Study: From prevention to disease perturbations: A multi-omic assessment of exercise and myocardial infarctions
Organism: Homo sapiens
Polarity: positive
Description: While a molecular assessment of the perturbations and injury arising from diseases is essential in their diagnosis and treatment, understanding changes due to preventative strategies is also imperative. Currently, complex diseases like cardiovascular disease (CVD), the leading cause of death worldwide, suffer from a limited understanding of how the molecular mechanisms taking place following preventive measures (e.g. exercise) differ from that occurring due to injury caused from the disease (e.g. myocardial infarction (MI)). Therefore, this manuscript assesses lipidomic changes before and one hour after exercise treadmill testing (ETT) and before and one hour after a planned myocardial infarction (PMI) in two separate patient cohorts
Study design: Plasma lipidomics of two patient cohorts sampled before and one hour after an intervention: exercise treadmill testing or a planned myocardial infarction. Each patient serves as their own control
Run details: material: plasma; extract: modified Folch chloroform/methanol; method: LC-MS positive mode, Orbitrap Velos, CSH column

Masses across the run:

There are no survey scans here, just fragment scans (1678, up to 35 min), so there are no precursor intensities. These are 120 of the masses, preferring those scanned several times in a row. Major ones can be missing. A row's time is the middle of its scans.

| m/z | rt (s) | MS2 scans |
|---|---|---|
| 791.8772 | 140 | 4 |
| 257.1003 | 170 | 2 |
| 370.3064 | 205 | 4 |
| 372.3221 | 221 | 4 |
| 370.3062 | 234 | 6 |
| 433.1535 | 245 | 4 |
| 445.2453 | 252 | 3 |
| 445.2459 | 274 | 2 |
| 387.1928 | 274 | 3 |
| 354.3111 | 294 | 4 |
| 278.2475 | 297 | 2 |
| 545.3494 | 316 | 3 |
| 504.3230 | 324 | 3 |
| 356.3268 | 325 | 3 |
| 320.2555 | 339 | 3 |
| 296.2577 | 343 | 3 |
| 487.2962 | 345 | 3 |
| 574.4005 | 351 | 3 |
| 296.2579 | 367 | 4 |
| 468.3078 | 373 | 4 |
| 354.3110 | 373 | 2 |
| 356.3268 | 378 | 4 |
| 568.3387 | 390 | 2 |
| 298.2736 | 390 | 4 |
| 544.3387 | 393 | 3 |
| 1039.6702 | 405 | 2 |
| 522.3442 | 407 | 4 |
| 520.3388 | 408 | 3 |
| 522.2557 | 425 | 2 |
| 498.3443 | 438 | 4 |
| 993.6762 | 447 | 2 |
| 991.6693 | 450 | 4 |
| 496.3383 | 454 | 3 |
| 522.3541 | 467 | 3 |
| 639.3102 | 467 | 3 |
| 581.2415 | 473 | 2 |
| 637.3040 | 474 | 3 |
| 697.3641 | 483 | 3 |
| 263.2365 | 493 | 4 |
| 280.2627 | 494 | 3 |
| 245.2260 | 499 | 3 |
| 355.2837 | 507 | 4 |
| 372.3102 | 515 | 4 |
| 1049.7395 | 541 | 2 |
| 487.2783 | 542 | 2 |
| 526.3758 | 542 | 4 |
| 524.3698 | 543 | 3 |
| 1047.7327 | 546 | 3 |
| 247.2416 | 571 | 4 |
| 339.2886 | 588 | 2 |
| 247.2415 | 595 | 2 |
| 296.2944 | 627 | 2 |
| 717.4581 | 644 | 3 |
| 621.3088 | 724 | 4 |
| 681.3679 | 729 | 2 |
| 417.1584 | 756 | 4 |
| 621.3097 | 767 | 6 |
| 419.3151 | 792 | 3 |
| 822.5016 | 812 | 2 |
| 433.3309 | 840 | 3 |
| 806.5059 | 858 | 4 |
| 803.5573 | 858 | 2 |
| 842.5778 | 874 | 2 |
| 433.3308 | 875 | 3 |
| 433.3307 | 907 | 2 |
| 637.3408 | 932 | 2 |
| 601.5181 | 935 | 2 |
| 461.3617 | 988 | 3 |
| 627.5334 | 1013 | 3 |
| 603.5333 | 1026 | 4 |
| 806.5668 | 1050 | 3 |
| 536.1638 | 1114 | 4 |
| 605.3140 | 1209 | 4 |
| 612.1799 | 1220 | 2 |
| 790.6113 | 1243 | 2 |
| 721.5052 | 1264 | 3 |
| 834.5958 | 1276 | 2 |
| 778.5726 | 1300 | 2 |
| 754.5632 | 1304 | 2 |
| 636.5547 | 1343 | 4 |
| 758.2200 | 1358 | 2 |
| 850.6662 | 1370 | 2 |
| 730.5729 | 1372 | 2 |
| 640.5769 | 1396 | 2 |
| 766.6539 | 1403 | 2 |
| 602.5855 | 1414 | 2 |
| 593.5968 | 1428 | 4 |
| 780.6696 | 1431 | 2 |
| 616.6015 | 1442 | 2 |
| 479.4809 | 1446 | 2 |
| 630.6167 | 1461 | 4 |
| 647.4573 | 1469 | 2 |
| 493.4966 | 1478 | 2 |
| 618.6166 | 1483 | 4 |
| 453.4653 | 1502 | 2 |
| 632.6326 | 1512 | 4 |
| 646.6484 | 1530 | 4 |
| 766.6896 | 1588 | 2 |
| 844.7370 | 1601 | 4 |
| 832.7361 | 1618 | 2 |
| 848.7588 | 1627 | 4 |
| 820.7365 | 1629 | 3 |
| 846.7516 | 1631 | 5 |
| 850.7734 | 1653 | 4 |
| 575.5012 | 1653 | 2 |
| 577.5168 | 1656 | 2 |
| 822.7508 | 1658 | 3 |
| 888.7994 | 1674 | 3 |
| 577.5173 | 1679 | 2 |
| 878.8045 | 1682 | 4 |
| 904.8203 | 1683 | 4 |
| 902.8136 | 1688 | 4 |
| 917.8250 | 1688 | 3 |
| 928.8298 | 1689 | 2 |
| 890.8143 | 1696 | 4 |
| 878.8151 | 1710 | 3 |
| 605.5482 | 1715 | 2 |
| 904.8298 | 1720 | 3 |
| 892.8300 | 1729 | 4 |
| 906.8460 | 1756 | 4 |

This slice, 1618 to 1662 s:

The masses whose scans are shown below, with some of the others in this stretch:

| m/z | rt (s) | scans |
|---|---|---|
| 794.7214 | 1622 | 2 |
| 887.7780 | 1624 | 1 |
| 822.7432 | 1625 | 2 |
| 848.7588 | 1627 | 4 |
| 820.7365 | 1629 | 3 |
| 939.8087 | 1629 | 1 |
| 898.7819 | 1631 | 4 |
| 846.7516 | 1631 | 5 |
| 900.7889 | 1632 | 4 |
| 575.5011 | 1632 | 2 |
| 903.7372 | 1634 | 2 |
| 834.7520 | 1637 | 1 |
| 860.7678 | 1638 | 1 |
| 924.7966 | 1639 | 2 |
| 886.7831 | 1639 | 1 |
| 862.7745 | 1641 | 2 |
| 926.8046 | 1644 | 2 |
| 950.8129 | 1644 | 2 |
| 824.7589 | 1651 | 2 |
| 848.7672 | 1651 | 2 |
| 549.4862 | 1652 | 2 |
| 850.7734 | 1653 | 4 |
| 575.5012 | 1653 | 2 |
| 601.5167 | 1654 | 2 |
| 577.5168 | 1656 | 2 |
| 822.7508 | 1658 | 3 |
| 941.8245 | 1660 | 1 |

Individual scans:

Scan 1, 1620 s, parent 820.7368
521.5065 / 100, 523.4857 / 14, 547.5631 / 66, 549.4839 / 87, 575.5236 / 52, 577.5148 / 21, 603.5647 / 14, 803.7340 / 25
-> Composition C51H98NO6+; not identified further. This scan alone may not settle the call.

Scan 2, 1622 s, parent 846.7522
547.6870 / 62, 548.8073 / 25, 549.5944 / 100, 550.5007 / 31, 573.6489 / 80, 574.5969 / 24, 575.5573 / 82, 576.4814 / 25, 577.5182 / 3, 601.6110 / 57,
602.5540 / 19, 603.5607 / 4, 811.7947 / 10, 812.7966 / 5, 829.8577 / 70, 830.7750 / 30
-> Ion formula probably C53H100NO6+.

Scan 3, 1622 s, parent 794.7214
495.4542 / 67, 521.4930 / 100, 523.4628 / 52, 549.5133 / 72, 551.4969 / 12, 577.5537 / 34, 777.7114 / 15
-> Assigned ions: 577.5537 C38H73O3+, 521.4930 C34H65O3+. Composition C49H96NO6+; not identified further. Estimated probability 0.94. Class: Glycerolipids.

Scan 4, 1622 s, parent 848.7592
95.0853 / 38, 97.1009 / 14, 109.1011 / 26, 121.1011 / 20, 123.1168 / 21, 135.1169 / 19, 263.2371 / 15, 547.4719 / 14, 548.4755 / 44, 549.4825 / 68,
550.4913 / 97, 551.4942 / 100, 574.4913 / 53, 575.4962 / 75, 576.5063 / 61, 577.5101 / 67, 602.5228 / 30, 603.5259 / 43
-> Composition C53H100NO6+; not identified further. The selected precursor is its M+2 isotope peak.

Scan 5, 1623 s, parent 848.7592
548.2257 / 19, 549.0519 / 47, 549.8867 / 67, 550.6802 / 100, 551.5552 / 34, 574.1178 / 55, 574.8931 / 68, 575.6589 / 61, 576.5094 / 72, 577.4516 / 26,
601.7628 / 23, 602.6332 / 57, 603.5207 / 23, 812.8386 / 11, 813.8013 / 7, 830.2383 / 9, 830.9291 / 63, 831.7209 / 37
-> Composition C53H100NO6+; not identified further. The selected precursor is its M+2 isotope peak.

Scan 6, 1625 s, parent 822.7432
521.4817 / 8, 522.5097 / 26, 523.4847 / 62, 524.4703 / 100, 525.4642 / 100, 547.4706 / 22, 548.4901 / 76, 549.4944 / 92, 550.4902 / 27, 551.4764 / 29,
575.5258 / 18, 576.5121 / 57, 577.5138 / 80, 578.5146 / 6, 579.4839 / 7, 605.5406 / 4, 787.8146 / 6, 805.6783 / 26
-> Ion formula probably C51H98NO6+. The selected precursor is its M+2 isotope peak.

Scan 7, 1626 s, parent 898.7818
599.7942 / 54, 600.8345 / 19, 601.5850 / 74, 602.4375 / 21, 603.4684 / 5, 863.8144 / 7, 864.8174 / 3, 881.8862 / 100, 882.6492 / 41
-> Composition C57H104NO6+; not identified further. This scan alone may not settle the call. Some main peaks are unassigned, so the spectrum may be mixed.

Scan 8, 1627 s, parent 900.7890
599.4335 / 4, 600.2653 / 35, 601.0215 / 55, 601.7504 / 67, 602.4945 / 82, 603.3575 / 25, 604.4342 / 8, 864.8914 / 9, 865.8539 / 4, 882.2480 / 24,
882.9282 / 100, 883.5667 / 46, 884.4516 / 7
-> Composition C57H104NO6+; not identified further. The selected precursor is its M+2 isotope peak.

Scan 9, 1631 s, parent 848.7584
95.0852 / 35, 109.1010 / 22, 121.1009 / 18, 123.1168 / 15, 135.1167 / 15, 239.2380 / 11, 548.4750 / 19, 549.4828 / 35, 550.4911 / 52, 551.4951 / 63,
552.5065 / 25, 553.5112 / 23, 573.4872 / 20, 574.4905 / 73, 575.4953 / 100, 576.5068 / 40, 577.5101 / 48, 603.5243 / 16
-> Ion formula probably C53H100NO6+. The selected precursor is its M+2 isotope peak.

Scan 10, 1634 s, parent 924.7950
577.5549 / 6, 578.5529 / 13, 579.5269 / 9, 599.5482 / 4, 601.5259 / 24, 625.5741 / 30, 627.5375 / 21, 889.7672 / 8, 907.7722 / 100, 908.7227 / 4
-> Mass differences fit NH3 to 907.7722. Ion formula probably C59H106NO6+. This scan alone may not settle the call. Estimated probability 0.79.

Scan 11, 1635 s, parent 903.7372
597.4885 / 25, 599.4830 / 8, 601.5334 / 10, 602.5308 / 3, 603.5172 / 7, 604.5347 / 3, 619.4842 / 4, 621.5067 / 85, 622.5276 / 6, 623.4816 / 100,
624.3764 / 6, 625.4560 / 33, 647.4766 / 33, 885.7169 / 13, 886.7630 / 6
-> Composition C57H100NaO6+; not identified further. This scan alone may not settle the call.

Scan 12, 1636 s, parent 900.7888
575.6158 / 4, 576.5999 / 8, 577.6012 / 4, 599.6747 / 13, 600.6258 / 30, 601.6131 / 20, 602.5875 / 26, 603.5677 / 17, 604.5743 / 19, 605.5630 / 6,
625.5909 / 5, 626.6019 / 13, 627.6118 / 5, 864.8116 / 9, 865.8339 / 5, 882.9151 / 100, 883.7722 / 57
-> Ion formula probably C57H104NO6+. The selected precursor is its M+2 isotope peak.

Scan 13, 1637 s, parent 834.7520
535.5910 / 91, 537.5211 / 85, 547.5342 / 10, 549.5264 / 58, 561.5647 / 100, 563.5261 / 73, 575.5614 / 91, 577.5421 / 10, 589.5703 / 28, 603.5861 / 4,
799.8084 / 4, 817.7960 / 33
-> Ion formula probably C52H100NO6+.

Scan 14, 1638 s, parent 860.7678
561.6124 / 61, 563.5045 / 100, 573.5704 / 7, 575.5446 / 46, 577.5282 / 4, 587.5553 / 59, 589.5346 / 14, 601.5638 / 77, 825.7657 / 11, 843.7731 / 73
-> Composition C54H102NO6+; not identified further.

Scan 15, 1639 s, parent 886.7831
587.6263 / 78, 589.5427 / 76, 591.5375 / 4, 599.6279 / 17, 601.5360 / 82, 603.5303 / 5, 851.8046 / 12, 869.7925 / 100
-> Composition C56H104NO6+; not identified further. This scan alone may not settle the call.

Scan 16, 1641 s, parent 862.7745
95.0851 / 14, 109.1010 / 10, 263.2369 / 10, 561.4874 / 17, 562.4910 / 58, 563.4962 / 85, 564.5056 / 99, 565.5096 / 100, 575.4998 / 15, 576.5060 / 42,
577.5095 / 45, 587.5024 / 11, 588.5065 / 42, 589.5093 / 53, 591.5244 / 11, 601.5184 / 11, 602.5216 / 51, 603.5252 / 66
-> Ion formula probably C54H102NO6+. The selected precursor is its M+2 isotope peak.

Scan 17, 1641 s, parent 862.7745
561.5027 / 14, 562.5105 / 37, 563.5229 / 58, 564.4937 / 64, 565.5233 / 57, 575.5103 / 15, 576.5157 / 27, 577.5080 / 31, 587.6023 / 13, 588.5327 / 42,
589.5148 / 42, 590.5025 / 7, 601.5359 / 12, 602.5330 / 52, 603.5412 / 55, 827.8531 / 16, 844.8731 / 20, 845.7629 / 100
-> Ion formula probably C54H102NO6+. The selected precursor is its M+2 isotope peak.

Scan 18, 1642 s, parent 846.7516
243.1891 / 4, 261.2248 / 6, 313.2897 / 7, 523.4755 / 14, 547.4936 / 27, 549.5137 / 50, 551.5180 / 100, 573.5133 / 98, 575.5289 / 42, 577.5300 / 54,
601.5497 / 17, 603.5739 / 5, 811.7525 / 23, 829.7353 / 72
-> Ion formula probably C53H100NO6+.

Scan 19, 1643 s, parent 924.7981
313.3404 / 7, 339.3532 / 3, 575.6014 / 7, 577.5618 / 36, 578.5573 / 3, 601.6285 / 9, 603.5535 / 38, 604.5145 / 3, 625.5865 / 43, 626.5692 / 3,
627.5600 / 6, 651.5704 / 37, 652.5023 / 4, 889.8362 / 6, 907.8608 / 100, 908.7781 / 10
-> Ion formula probably C59H106NO6+.

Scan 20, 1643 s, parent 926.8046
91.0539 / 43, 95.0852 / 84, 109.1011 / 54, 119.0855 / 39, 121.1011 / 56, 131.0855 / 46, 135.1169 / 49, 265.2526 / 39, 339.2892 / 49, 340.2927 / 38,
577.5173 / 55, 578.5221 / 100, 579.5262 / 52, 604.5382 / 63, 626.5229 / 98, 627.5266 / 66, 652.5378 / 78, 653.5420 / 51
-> Composition C59H106NO6+; not identified further. Estimated probability 0.91. Class: Glycerolipids. The selected precursor is its M+2 isotope peak.

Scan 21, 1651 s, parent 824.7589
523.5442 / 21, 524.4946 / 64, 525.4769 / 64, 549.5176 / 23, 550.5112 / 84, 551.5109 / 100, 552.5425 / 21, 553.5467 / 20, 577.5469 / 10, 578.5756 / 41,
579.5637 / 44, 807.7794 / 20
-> Ion formula probably C51H100NO6+. The selected precursor is its M+2 isotope peak.

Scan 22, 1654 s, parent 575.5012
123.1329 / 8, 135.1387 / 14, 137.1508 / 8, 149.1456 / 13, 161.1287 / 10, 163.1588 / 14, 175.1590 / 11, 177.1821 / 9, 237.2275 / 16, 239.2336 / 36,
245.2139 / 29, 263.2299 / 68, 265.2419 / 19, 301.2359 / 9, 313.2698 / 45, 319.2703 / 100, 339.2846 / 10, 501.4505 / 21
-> Ion formula probably C37H67O4+. This scan alone may not settle the call. Some main peaks are unassigned, so the spectrum may be mixed.

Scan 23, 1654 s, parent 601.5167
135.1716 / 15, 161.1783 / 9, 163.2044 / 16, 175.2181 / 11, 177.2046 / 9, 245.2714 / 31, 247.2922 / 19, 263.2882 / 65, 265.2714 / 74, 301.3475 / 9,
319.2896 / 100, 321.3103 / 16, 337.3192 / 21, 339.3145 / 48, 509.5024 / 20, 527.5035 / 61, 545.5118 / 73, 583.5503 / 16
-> Ion formula probably C39H69O4+. This scan alone may not settle the call. Some main peaks are unassigned, so the spectrum may be mixed.

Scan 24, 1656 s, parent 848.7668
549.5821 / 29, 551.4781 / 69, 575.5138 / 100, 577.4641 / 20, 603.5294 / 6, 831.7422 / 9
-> Ion formula probably C53H102NO6+. Estimated probability 0.79. Class: Glycerolipids.

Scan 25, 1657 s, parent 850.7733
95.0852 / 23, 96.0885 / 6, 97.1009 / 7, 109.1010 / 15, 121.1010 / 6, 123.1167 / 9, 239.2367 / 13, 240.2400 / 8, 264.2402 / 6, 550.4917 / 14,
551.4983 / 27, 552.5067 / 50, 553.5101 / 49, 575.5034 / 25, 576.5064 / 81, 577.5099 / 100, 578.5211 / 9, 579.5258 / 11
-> Composition C53H102NO6+; not identified further. The selected precursor is its M+2 isotope peak.

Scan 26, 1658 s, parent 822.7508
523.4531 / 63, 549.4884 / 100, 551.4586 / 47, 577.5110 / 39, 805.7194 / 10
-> Likely formula C51H96O6 ([M+NH4]+, ion C51H100NO6+).

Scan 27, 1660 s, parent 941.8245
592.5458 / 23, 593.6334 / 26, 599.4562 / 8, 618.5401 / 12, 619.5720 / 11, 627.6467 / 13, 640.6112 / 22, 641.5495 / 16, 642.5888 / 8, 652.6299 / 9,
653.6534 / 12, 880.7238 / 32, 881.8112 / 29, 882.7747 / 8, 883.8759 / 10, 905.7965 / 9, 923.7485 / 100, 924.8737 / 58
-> Composition C59H109N2O6+; not identified further. This ion alone may not settle the call.

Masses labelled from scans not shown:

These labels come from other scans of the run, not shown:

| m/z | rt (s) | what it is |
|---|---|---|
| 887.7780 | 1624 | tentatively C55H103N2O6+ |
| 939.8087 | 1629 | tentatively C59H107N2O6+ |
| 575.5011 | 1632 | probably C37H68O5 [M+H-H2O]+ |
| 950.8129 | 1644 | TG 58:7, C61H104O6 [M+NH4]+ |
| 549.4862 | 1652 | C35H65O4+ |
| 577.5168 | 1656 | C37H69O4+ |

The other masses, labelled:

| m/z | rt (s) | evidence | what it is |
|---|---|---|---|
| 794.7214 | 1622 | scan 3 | C49H96NO6+ |
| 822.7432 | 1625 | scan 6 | perhaps an isotope peak of C51H98NO6+ |
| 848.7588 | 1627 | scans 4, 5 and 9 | perhaps an isotope peak of C53H100NO6+ |
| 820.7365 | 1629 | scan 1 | probably C51H98NO6+ |
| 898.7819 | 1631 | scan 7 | probably C57H104NO6+ (the spectrum may be mixed) |
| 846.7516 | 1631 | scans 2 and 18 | tentatively C53H100NO6+ |
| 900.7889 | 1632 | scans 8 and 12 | perhaps an isotope peak of C57H104NO6+ |
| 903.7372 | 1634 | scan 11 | probably C57H100NaO6+ |
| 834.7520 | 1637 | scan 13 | tentatively C52H100NO6+ |
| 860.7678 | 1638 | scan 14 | probably C54H102NO6+ |
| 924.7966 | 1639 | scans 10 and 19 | tentatively C59H106NO6+ |
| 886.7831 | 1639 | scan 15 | probably C56H104NO6+ |
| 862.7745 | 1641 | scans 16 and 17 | perhaps an isotope peak of C54H102NO6+ |
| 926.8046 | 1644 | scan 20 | perhaps an isotope peak of C59H106NO6+ |
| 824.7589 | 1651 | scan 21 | perhaps an isotope peak of C51H100NO6+ |
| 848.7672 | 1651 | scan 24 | tentatively C53H102NO6+ |
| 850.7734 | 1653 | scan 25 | perhaps an isotope peak of C53H102NO6+ |
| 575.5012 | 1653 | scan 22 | tentatively C37H67O4+ (the spectrum may be mixed) |
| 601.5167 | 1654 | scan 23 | tentatively C39H69O4+ (the spectrum may be mixed) |
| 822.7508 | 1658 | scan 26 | probably C51H96O6 [M+NH4]+ |
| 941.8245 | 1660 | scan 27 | probably C59H109N2O6+ |